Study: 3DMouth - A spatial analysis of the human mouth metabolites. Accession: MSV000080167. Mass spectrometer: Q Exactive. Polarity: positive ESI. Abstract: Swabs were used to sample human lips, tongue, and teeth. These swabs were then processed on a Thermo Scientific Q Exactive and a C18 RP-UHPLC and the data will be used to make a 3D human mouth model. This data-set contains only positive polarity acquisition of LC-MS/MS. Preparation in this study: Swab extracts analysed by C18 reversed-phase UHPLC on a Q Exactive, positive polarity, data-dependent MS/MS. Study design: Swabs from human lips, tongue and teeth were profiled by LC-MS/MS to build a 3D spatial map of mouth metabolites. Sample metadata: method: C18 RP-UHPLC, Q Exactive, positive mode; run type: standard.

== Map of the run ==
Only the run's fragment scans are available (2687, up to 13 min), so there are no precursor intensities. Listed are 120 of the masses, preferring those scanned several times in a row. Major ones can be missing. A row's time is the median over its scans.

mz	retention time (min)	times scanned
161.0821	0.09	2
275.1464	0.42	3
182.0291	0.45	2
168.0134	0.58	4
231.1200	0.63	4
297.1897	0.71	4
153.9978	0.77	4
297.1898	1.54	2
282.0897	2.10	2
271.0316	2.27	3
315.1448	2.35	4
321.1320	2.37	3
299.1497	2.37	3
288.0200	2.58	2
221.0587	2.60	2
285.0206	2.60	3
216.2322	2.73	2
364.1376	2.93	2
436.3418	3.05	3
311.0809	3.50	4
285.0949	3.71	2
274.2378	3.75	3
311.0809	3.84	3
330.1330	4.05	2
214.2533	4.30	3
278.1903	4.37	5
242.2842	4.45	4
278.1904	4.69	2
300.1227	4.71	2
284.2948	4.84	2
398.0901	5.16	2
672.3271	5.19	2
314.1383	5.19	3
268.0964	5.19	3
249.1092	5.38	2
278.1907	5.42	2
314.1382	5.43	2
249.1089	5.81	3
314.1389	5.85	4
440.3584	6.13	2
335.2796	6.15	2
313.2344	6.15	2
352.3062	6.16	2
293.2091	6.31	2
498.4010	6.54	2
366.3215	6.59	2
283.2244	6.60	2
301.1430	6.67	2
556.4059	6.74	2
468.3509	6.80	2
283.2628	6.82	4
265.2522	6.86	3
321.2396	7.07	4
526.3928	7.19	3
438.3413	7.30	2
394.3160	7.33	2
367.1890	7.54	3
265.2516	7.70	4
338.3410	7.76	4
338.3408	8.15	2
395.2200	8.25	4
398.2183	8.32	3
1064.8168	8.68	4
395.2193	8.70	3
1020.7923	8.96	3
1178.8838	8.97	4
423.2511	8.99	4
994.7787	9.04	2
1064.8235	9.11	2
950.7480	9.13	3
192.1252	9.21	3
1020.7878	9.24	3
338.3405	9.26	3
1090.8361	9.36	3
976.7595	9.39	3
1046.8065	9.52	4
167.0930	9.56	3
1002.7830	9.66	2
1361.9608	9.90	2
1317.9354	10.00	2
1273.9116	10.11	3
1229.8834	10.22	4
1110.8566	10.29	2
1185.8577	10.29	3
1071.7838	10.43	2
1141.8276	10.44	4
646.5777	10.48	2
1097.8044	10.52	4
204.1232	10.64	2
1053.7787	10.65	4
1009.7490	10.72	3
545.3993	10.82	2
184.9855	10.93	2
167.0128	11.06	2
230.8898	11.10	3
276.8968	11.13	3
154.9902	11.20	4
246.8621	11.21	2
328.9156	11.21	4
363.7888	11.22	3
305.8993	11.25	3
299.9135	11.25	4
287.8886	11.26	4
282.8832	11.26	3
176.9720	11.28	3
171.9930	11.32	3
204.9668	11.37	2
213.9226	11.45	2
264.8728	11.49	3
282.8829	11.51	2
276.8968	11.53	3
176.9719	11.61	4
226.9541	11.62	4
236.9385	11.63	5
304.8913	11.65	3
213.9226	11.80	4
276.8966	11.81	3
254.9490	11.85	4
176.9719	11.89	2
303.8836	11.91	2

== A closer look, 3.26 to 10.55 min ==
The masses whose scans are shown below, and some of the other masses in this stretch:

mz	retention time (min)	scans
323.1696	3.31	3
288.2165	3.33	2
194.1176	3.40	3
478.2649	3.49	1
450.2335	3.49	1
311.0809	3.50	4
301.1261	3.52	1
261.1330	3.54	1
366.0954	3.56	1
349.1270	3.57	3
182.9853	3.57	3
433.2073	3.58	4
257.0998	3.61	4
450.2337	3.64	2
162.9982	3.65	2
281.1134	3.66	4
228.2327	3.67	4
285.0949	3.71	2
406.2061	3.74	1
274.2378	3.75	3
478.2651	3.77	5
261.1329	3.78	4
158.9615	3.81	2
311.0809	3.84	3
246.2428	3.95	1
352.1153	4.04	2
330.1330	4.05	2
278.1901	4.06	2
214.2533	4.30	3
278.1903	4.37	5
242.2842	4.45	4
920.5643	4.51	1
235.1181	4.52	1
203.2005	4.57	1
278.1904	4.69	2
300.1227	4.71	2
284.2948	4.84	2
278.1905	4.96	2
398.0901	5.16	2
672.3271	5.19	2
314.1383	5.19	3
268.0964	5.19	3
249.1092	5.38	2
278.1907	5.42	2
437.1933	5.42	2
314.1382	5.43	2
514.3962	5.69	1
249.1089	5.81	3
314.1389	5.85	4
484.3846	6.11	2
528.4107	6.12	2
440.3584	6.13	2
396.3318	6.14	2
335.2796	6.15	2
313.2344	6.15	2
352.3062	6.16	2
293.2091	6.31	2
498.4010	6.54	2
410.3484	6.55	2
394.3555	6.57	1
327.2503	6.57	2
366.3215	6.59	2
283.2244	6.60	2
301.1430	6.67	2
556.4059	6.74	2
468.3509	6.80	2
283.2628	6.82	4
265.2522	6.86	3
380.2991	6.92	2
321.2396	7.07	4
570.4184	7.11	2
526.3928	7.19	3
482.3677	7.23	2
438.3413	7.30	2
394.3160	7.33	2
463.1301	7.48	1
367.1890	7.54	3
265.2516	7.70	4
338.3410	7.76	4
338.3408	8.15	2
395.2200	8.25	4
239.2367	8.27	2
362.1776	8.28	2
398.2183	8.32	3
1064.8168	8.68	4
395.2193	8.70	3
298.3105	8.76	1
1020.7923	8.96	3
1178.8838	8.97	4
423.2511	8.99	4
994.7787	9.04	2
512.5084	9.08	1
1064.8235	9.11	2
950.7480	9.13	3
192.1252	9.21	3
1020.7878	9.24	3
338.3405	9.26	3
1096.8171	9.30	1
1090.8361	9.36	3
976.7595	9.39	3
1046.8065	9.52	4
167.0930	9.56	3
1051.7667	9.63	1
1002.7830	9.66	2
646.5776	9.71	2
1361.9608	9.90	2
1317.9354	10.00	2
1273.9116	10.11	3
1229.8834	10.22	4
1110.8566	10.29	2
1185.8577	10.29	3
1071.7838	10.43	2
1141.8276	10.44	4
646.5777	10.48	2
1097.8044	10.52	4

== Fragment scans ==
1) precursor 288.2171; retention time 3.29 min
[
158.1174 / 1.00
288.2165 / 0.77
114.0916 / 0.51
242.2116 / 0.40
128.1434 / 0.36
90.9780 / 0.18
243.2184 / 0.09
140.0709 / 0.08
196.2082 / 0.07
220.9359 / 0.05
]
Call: The ion is best explained as C15H30NO4+.
Assigned peaks: 114.0916 = C6H12NO+; 128.1434 = C8H18N+; 140.0709 = C7H10NO2+; 158.1174 = C8H16NO2+; 196.2082 = C13H26N+; 242.2116 = C14H28NO2+; 288.2165 = precursor

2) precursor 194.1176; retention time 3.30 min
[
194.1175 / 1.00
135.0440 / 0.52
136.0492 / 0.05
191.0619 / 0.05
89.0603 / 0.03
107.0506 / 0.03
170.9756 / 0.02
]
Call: The ion is C11H16NO2+. (p = 0.99).
Assigned peaks: 107.0506 = C7H7O+; 135.0440 = C8H7O2+; 194.1175 = precursor

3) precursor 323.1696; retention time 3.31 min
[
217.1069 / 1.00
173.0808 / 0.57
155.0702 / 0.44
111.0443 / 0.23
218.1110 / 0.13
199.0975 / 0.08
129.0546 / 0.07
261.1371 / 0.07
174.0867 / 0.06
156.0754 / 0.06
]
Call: The ion is C14H27O8+. (p = 0.98). Class: Fatty Acyls.
Assigned peaks: 111.0443 = C6H7O2+; 129.0546 = C6H9O3+; 155.0702 = C8H11O3+; 173.0808 = C8H13O4+; 217.1069 = C10H17O5+; 261.1371 = C12H21O6+

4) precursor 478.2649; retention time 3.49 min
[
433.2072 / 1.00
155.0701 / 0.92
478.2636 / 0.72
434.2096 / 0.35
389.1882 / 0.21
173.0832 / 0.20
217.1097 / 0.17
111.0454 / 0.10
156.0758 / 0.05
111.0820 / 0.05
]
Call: Ion formula probably C22H40NO10+. Another ion of the same compound would help confirm this. (p = 0.63).
Assigned peaks: 111.0454 = C6H7O2+; 111.0820 = C7H11O+; 155.0701 = C8H11O3+; 173.0832 = C8H13O4+; 217.1097 = C10H17O5+; 433.2072 = C20H33O10+; 478.2636 = precursor

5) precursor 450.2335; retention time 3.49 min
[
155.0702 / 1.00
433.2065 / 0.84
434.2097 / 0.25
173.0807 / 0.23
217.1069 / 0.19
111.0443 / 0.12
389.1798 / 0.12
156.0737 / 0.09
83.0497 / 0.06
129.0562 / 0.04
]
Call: [M+NH4]+ of C20H32O10, probably 1,4,7,14,17,20-hexaoxacyclohexacosane-8,13,21,26-tetrone, O=C1CCCCC(=O)OCCOCCOC(=O)CCCCC(=O)OCCOCCO1. (p = 0.74). Class: Carboxylic acids and derivatives.
Candidates for C20H32O10 [M+NH4]+, with the chance of each: 1,4,7,14,17,20-hexaoxacyclohexacosane-8,13,21,26-tetrone, O=C1CCCCC(=O)OCCOCCOC(=O)CCCCC(=O)OCCOCCO1: 0.74; not listed: 0.26
Assigned peaks: 83.0497 = C5H7O+; 111.0443 = C6H7O2+; 129.0562 = C6H9O3+; 155.0702 = C8H11O3+; 173.0807 = C8H13O4+; 217.1069 = C10H17O5+; 389.1798 = C18H29O9+; 433.2065 = C20H33O10+

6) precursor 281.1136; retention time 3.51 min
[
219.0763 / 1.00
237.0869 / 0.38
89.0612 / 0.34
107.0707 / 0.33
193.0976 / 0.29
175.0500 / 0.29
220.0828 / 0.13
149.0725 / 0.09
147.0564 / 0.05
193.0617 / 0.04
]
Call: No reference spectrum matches. Tentative formulas, best first: C13H17N2O5+, score 0.72. The first would be C13H16N2O5 as [M+H]+. Under C13H17N2O5+: assigned product ions: 237.0869 C11H13N2O4+, 219.0763 C11H11N2O3+, 193.0976 C10H13N2O2+, 193.0617 C9H9N2O3+, 175.0500 C9H7N2O2+, 149.0725 C8H9N2O+, 147.0564 C8H7N2O+, 107.0707 C4H11O3+, 89.0612 C4H9O2+.

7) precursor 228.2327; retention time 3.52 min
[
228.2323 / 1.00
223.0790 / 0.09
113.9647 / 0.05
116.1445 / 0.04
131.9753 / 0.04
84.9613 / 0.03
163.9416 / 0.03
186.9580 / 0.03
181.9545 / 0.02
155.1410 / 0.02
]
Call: Ion formula probably C14H30NO+. This scan alone may not settle the call.

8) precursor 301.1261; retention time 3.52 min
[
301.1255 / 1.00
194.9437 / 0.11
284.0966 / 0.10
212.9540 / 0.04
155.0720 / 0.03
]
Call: Ion formula probably C12H22NaO7+. Another ion of the same compound would help confirm this.

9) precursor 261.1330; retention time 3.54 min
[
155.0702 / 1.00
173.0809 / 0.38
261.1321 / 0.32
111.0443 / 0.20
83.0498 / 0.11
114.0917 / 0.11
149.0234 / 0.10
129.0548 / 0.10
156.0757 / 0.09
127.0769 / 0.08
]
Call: Likely magnesium adduct ion: MgC12H19N3O2+. (p = 0.65)

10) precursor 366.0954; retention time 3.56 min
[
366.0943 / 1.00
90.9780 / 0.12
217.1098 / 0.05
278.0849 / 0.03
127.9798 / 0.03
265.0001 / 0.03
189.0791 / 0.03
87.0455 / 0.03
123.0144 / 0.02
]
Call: Level 4: C16H16FN3O4S | [M+H]+.
Assigned peaks: 87.0455 = C4H7O2+; 127.9798 = C4H2NO2S+; 366.0943 = precursor

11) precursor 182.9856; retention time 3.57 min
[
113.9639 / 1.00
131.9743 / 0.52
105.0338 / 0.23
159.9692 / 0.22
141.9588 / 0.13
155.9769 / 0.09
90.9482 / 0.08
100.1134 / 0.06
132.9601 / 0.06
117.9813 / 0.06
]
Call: Likely inorganic or metal-containing ion. (p = 0.80)

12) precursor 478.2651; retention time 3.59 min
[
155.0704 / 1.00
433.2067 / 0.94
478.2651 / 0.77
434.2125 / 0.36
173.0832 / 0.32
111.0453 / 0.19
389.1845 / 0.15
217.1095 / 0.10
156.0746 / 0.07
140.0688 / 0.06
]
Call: Ion formula probably C22H40NO10+. Another ion of the same compound would help confirm this. (p = 0.74).
Assigned peaks: 111.0453 = C6H7O2+; 155.0704 = C8H11O3+; 173.0832 = C8H13O4+; 217.1095 = C10H17O5+; 389.1845 = C18H29O9+; 433.2067 = C20H33O10+; 478.2651 = precursor

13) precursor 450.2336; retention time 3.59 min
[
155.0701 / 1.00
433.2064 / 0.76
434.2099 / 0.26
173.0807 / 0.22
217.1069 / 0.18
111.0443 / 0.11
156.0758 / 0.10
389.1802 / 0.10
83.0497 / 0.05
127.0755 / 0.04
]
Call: [M+NH4]+ of C20H32O10, probably 1,4,7,14,17,20-hexaoxacyclohexacosane-8,13,21,26-tetrone, O=C1CCCCC(=O)OCCOCCOC(=O)CCCCC(=O)OCCOCCO1. (p = 0.74). Class: Carboxylic acids and derivatives.
Candidates for C20H32O10 [M+NH4]+, with the chance of each: 1,4,7,14,17,20-hexaoxacyclohexacosane-8,13,21,26-tetrone, O=C1CCCCC(=O)OCCOCCOC(=O)CCCCC(=O)OCCOCCO1: 0.74; not listed: 0.26
Assigned peaks: 83.0497 = C5H7O+; 111.0443 = C6H7O2+; 155.0701 = C8H11O3+; 173.0807 = C8H13O4+; 217.1069 = C10H17O5+; 389.1802 = C18H29O9+; 433.2064 = C20H33O10+

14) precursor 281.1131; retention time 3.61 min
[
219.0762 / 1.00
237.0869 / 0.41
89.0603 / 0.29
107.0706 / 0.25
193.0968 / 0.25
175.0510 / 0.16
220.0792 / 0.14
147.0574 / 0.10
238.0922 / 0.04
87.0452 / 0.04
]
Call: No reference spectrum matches. Tentative formulas, best first: C13H17N2O5+, score 0.42. Fragments with one fitting formula: 107.0706 C4H11O3+, 89.0603 C4H9O2+. Often a marker: 89.0603 (polyethylene glycol unit); isomers are possible.

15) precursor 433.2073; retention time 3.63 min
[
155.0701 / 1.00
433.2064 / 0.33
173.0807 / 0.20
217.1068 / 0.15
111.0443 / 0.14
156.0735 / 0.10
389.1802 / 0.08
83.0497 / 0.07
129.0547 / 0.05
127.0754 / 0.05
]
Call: [M+H]+ of C20H32O10; best candidate, uncertain: 1,4,7,14,17,20-hexaoxacyclohexacosane-8,13,21,26-tetrone, O=C1CCCCC(=O)OCCOCCOC(=O)CCCCC(=O)OCCOCCO1. (p = 0.67). Class: Carboxylic acids and derivatives.
Candidates for C20H32O10 [M+H]+, with the chance of each: 1,4,7,14,17,20-hexaoxacyclohexacosane-8,13,21,26-tetrone, O=C1CCCCC(=O)OCCOCCOC(=O)CCCCC(=O)OCCOCCO1: 0.67; not listed: 0.33
Assigned peaks: 83.0497 = C5H7O+; 111.0443 = C6H7O2+; 127.0754 = C7H11O2+; 129.0547 = C6H9O3+; 155.0701 = C8H11O3+; 173.0807 = C8H13O4+; 217.1068 = C10H17O5+; 389.1802 = C18H29O9+; 433.2064 = precursor

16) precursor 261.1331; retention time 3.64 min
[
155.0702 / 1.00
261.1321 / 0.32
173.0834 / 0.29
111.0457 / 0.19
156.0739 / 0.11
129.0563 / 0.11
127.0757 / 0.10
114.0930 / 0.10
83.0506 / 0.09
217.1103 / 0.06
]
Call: Likely magnesium adduct ion: MgC12H19N3O2+. (p = 0.65)

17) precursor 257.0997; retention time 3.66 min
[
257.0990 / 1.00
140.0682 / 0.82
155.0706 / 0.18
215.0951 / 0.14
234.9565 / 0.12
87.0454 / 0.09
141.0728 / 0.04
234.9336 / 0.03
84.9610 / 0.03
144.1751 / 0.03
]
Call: The ion is C10H18NaO6+. Another ion of the same compound would help confirm this.

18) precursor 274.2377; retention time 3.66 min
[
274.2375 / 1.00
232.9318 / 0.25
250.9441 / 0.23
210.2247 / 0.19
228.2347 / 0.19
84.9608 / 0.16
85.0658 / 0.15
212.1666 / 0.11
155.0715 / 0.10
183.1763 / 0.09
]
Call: C15H32NO3+; most likely C15H31NO3 as [M+H]+. No structure assigned.

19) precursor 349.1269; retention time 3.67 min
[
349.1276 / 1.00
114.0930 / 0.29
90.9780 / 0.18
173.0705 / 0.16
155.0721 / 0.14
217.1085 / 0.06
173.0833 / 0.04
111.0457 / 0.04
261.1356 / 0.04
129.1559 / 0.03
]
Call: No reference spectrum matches. No formula scored well. Fragments with one fitting formula: 114.0930 C6H12NO+, 111.0457 C6H7O2+.

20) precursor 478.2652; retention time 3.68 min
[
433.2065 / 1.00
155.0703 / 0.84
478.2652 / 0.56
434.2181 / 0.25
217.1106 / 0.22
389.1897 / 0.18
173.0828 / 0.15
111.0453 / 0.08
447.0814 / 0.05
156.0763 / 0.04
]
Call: Ion formula probably C22H40NO10+. Another ion of the same compound would help confirm this. (p = 0.75).
Assigned peaks: 111.0453 = C6H7O2+; 155.0703 = C8H11O3+; 173.0828 = C8H13O4+; 433.2065 = C20H33O10+; 478.2652 = precursor

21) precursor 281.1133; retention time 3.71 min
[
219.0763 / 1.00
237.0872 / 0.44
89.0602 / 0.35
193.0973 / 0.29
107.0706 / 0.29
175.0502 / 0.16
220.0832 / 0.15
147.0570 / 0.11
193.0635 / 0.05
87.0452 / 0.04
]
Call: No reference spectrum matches. Tentative formulas, best first: C13H17N2O5+, score 0.53. The first would be C13H16N2O5 as [M+H]+. Under C13H17N2O5+: fragment formulas: 237.0872 C11H13N2O4+, 219.0763 C11H11N2O3+, 193.0973 C10H13N2O2+, 193.0635 C9H9N2O3+, 175.0502 C9H7N2O2+, 147.0570 C8H7N2O+, 107.0706 C4H11O3+, 89.0602 C4H9O2+.

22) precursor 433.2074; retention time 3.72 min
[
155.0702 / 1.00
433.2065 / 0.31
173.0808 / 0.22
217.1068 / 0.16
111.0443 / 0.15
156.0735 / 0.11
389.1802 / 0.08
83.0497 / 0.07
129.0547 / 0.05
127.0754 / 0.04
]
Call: [M+H]+ of C20H32O10; best candidate, uncertain: 1,4,7,14,17,20-hexaoxacyclohexacosane-8,13,21,26-tetrone, O=C1CCCCC(=O)OCCOCCOC(=O)CCCCC(=O)OCCOCCO1. (p = 0.67). Class: Carboxylic acids and derivatives.
Candidates for C20H32O10 [M+H]+, with the chance of each: 1,4,7,14,17,20-hexaoxacyclohexacosane-8,13,21,26-tetrone, O=C1CCCCC(=O)OCCOCCOC(=O)CCCCC(=O)OCCOCCO1: 0.67; not listed: 0.33
Assigned peaks: 83.0497 = C5H7O+; 111.0443 = C6H7O2+; 127.0754 = C7H11O2+; 129.0547 = C6H9O3+; 155.0702 = C8H11O3+; 173.0808 = C8H13O4+; 217.1068 = C10H17O5+; 389.1802 = C18H29O9+; 433.2065 = precursor

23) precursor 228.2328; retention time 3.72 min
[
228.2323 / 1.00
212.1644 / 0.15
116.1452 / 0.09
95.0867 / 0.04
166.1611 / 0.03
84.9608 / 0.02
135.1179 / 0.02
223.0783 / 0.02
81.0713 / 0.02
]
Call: C14H30NO+; most likely C14H29NO as [M+H]+. No structure assigned.

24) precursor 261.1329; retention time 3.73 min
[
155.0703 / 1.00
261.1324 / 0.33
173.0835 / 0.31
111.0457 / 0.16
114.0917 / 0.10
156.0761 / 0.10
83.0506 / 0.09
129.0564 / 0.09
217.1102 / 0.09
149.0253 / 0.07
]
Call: Likely magnesium adduct ion: MgC12H19N3O2+. (p = 0.65)

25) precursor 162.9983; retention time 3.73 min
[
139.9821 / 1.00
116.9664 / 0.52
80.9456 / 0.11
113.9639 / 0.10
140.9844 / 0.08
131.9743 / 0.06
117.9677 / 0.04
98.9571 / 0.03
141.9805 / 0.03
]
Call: Likely inorganic or metal-containing ion. (p = 0.80)

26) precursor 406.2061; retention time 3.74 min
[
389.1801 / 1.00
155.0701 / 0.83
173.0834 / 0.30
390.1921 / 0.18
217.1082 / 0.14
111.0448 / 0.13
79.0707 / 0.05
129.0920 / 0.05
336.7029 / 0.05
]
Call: [M+NH4]+ of C18H28O9; a weak lead is 1,4,7,14,17-pentaoxacyclotricosane-8,13,18,23-tetrone, O=C1CCCCC(=O)OCCOC(=O)CCCCC(=O)OCCOCCO1 or something close to it. (p = 0.53). Class: Carboxylic acids and derivatives.
Candidates for C18H28O9 [M+NH4]+, with the chance of each: 1,4,7,14,17-pentaoxacyclotricosane-8,13,18,23-tetrone, O=C1CCCCC(=O)OCCOC(=O)CCCCC(=O)OCCOCCO1: 0.38; not listed: 0.62
Assigned peaks: 111.0448 = C6H7O2+; 129.0920 = C7H13O2+; 155.0701 = C8H11O3+; 173.0834 = C8H13O4+; 217.1082 = C10H17O5+; 389.1801 = C18H29O9+

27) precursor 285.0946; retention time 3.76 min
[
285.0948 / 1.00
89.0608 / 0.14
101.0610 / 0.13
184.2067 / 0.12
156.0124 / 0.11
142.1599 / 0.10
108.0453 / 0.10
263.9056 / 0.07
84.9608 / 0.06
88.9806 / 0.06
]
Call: Ion formula probably C11H18NaO7+. Another ion of the same compound would help confirm this.

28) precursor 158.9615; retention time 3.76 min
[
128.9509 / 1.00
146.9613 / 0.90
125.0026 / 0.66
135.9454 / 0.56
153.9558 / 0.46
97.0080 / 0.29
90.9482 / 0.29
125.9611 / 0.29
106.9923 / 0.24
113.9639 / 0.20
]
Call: Likely salt cluster ion. (p = 0.80)

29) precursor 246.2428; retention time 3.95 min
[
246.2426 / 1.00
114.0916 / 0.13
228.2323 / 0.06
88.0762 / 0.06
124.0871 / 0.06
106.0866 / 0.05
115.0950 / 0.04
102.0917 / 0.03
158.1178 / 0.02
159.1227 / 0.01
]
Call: The ion is C14H32NO2+. (p = 1.00).
Assigned peaks: 228.2323 = C14H30NO+; 246.2426 = precursor

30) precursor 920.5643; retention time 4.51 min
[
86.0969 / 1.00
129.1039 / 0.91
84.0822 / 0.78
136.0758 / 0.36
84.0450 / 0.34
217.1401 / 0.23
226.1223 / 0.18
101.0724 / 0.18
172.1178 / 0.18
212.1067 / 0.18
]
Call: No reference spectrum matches. No formula scored well. Fragments with one fitting formula: 101.0724 C4H9N2O+, 86.0969 C5H12N+, 84.0822 C5H10N+, 84.0450 C4H6NO+. Often a marker: 86.0969 (leucine or isoleucine immonium), 84.0822 (lysine or pipecolate immonium), 84.0450 (glutamate or glutamine fragment); isomers are possible.

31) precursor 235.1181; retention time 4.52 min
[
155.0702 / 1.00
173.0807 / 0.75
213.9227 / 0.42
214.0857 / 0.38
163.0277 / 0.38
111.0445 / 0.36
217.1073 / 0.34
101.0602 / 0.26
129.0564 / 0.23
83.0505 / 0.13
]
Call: C10H19O6+; most likely C10H18O6 as [M+H]+. No structure assigned. This scan alone may not settle the call. (p = 0.93).
Candidates for C10H18O6 [M+H]+, with the chance of each: 6-[2-(2-hydroxyethoxy)ethoxy]-6-oxohexanoic acid, O=C(O)CCCCC(=O)OCCOCCO: 0.09; bis(2-hydroxyethyl) hexanedioate, O=C(CCCCC(=O)OCCO)OCCO: 0.05; not listed: 0.86
Assigned peaks: 83.0505 = C5H7O+; 101.0602 = C5H9O2+; 111.0445 = C6H7O2+; 129.0564 = C6H9O3+; 155.0702 = C8H11O3+; 173.0807 = C8H13O4+; 217.1073 = C10H17O5+

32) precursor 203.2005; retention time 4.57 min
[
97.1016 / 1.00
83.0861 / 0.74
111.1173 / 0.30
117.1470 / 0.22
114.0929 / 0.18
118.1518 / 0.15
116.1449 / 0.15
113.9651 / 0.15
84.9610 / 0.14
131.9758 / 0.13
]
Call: C12H27O2+; most likely C12H26O2 as [M+H]+. No structure assigned. (p = 0.98). Class: Fatty Acyls.
Candidates for C12H26O2 [M+H]+, with the chance of each: 1,12-Dodecanediol, OCCCCCCCCCCCCO: 0.09; 10-methylundecane-1,2-diol, CC(C)CCCCCCCC(O)CO: 0.03; not listed: 0.88
Assigned peaks: 83.0861 = C6H11+; 97.1016 = C7H13+; 111.1173 = C8H15+

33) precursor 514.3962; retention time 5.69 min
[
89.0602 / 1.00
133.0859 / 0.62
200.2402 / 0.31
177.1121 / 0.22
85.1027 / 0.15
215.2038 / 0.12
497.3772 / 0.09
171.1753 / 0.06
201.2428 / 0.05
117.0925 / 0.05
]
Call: The ion is C25H56NO9+. (p = 1.00). Class: Organooxygen compounds.
Assigned peaks: 85.1027 = C6H13+; 89.0602 = C4H9O2+; 117.0925 = C6H13O2+; 133.0859 = C6H13O3+; 171.1753 = C11H23O+; 177.1121 = C8H17O4+; 200.2402 = C13H30N+; 215.2038 = C13H27O2+

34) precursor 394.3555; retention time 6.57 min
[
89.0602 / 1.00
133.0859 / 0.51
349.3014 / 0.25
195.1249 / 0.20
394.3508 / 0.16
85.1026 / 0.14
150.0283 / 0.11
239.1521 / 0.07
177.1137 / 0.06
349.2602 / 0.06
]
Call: C21H48NO5+; most likely C21H44O5 as [M+NH4]+. No structure assigned. (p = 0.98).
Candidates for C21H44O5 [M+NH4]+, with the chance of each: 2-[2-[2-(2-tridecoxyethoxy)ethoxy]ethoxy]ethanol, CCCCCCCCCCCCCOCCOCCOCCOCCO: 0.49; not listed: 0.51
Assigned peaks: 85.1026 = C6H13+; 195.1249 = C8H19O5+; 394.3508 = precursor

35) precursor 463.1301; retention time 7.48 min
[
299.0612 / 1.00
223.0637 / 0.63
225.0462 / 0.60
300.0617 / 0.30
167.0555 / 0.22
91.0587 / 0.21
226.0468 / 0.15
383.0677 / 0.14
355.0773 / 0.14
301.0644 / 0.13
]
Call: Likely siloxane background ion. (p = 0.99)

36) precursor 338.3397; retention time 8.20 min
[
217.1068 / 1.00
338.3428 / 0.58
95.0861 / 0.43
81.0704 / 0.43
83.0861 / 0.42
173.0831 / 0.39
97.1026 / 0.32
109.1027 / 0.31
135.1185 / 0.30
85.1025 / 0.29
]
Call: The ion is C22H44NO+. (p = 1.00).
Assigned peaks: 81.0704 = C6H9+; 83.0861 = C6H11+; 85.1025 = C6H13+; 95.0861 = C7H11+; 97.1026 = C7H13+; 109.1027 = C8H13+; 135.1185 = C10H15+; 338.3428 = precursor

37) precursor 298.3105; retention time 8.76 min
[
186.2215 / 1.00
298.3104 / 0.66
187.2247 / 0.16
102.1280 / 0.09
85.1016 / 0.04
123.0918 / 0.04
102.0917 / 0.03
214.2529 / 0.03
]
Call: C19H40NO+; most likely C19H39NO as [M+H]+. No structure assigned. (p = 0.93).
Assigned peaks: 102.1280 = C6H16N+; 186.2215 = C12H28N+; 298.3104 = precursor

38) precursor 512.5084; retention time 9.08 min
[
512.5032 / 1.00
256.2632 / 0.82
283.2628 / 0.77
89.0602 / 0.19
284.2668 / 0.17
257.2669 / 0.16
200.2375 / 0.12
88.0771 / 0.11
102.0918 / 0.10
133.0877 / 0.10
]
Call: The ion is C32H66NO3+. This scan alone may not settle the call. (p = 0.90).
Assigned peaks: 88.0771 = C4H10NO+; 102.0918 = C5H12NO+; 200.2375 = C13H30N+; 256.2632 = C16H34NO+; 283.2628 = C18H35O2+; 512.5032 = precursor

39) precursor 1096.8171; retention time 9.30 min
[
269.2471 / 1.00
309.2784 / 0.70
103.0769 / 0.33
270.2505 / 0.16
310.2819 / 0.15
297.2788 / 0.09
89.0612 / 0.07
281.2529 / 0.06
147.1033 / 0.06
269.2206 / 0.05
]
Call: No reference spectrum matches. No formula scored well. Fragments with one fitting formula: 89.0612 C4H9O2+.

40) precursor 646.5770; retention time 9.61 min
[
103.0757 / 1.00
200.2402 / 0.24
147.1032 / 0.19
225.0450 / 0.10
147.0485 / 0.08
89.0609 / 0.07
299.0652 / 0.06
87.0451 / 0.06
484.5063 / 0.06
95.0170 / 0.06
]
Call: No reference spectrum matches. No formula scored well. Fragments with one fitting formula: 89.0609 C4H9O2+, 87.0451 C4H7O2+.

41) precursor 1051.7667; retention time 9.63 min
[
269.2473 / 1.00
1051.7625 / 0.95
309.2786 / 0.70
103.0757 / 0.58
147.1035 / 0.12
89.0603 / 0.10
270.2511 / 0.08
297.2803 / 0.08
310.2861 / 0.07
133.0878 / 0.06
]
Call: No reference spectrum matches. No formula scored well. Fragments with one fitting formula: 89.0603 C4H9O2+.

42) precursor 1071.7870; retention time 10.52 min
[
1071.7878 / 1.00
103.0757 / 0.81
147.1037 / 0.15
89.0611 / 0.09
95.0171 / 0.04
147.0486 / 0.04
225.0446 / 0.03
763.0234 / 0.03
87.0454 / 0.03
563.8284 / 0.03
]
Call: Ion formula probably C58H112NaO15+. Another ion of the same compound would help confirm this. (p = 0.71).
Assigned peaks: 103.0757 = C5H11O2+; 147.1037 = C7H15O3+; 1071.7878 = precursor

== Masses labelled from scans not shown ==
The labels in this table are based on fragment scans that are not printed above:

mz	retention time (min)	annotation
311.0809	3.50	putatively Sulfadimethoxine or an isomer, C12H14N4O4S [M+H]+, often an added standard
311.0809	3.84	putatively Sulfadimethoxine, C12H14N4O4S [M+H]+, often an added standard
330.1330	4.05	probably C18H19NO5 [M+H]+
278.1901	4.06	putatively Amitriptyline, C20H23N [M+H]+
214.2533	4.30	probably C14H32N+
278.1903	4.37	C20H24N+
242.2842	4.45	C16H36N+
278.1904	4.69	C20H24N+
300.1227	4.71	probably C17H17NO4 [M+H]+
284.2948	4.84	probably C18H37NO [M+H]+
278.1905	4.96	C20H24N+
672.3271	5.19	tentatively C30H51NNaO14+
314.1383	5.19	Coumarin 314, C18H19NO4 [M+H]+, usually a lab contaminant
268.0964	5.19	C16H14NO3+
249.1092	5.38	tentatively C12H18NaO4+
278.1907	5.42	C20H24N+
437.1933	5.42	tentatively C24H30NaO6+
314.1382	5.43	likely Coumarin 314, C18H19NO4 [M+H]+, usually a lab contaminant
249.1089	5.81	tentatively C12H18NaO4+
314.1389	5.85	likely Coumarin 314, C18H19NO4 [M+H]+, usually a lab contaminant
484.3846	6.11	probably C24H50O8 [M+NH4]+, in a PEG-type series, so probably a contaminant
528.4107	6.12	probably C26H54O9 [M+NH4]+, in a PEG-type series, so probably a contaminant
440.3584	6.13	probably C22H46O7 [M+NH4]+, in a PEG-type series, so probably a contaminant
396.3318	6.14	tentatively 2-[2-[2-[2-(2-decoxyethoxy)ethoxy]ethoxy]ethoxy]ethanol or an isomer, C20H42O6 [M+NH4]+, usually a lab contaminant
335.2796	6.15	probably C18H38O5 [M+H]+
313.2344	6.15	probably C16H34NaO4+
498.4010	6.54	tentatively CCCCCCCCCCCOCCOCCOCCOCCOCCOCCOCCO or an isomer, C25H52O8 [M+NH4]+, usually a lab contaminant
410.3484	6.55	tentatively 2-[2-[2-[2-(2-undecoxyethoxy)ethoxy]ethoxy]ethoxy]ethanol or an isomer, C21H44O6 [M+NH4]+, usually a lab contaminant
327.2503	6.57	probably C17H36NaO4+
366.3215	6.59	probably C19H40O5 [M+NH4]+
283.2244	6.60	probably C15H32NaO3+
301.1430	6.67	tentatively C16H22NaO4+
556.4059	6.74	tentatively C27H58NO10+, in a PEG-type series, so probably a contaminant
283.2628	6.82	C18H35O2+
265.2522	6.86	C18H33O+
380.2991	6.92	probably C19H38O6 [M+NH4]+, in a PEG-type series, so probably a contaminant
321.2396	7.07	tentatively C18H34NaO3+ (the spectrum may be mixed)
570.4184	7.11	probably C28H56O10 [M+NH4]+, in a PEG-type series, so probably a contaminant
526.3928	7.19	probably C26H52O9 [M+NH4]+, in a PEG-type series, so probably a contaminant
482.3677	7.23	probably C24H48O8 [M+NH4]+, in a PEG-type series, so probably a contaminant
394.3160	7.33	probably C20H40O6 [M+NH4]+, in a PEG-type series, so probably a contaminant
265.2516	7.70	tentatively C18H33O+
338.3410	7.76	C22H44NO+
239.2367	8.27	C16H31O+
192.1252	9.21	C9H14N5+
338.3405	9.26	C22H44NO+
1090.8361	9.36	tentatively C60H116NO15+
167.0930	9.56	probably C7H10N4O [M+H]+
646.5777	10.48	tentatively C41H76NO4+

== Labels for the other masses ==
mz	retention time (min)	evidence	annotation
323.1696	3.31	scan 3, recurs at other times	C14H27O8+ (perhaps background, or a peak's tail)
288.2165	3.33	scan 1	C15H30NO4+
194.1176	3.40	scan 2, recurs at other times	C11H16NO2+ (perhaps background, or a peak's tail)
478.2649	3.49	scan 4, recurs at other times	tentatively C22H40NO10+ (perhaps background, or a peak's tail)
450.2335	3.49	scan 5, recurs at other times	likely 1,4,7,14,17,20-hexaoxacyclohexacosane-8,13,21,26-tetrone, C20H32O10 [M+NH4]+, usually a lab contaminant (perhaps background, or a peak's tail)
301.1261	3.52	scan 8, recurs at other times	tentatively C12H22NaO7+ (perhaps background, or a peak's tail)
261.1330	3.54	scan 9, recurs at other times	probably a magnesium adduct ion (perhaps background, or a peak's tail)
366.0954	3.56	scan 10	probably C16H16FN3O4S [M+H]+
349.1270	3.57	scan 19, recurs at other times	unlabelled (perhaps background, or a peak's tail)
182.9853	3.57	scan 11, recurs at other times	probably an inorganic or metal-containing ion (perhaps background, or a peak's tail)
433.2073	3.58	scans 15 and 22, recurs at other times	tentatively 1,4,7,14,17,20-hexaoxacyclohexacosane-8,13,21,26-tetrone, C20H32O10 [M+H]+, usually a lab contaminant (perhaps background, or a peak's tail)
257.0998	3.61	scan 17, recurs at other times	probably C10H18NaO6+ (perhaps background, or a peak's tail)
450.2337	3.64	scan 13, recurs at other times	likely 1,4,7,14,17,20-hexaoxacyclohexacosane-8,13,21,26-tetrone, C20H32O10 [M+NH4]+, usually a lab contaminant (perhaps background, or a peak's tail)
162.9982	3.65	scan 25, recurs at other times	probably an inorganic or metal-containing ion (perhaps background, or a peak's tail)
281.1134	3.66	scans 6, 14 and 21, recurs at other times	unlabelled (perhaps background, or a peak's tail)
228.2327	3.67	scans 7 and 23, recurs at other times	probably C14H29NO [M+H]+ (perhaps background, or a peak's tail)
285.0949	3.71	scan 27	tentatively C11H18NaO7+
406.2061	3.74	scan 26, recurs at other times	tentatively 1,4,7,14,17-pentaoxacyclotricosane-8,13,18,23-tetrone or an isomer, C18H28O9 [M+NH4]+, usually a lab contaminant (perhaps background, or a peak's tail)
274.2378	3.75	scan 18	probably C15H31NO3 [M+H]+
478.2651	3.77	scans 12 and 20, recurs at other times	tentatively C22H40NO10+ (perhaps background, or a peak's tail)
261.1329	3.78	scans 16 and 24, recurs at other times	probably a magnesium adduct ion (perhaps background, or a peak's tail)
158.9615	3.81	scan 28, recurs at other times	probably a salt cluster ion (perhaps background, or a peak's tail)
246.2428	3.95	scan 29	C14H32NO2+
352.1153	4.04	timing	probably [M+Na]+ of the molecule that gives 330.1330 (C18H19NO5)
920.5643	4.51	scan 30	unlabelled
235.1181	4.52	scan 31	probably C10H18O6 [M+H]+
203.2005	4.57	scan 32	probably C12H26O2 [M+H]+
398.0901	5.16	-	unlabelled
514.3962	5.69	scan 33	C25H56NO9+
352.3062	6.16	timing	probably [M+NH4]+ of the molecule that gives 335.2796 (C18H38O5)
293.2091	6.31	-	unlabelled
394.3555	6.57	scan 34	probably C21H44O5 [M+NH4]+
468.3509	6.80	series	likely an ethoxylated polymer, one of a series with steps of C2H4O
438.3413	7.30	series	likely an ethoxylated polymer, one of a series with steps of C2H4O
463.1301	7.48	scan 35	probably a siloxane background ion
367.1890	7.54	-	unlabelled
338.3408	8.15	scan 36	C22H44NO+
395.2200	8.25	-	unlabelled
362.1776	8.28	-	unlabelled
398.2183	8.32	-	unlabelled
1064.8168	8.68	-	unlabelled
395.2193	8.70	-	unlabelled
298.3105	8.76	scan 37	probably C19H39NO [M+H]+
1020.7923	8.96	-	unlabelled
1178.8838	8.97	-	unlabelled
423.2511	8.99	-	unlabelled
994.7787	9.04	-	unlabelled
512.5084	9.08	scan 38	probably C32H66NO3+
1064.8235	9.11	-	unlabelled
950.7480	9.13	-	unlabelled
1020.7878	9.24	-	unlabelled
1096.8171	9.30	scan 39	unlabelled
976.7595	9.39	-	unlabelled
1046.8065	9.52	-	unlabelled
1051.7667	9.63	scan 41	unlabelled
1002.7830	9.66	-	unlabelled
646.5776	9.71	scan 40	unlabelled
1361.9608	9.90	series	likely an ethoxylated polymer, one of a series with steps of C2H4O
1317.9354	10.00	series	likely an ethoxylated polymer, one of a series with steps of C2H4O
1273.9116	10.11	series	likely an ethoxylated polymer, one of a series with steps of C2H4O
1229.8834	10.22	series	likely an ethoxylated polymer, one of a series with steps of C2H4O
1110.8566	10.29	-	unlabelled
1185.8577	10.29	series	likely an ethoxylated polymer, one of a series with steps of C2H4O
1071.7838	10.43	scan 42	tentatively C58H112NaO15+
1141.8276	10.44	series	likely an ethoxylated polymer, one of a series with steps of C2H4O
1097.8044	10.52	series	likely an ethoxylated polymer, one of a series with steps of C2H4O

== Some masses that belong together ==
- At 4.05 min, 2 masses probably come from one molecule, C18H19NO5: 330.1330 [M+H]+ and 352.1153 [M+Na]+.
- At 6.15 min, 2 masses probably come from one molecule, C18H38O5: 335.2796 [M+H]+ and 352.3062 [M+NH4]+.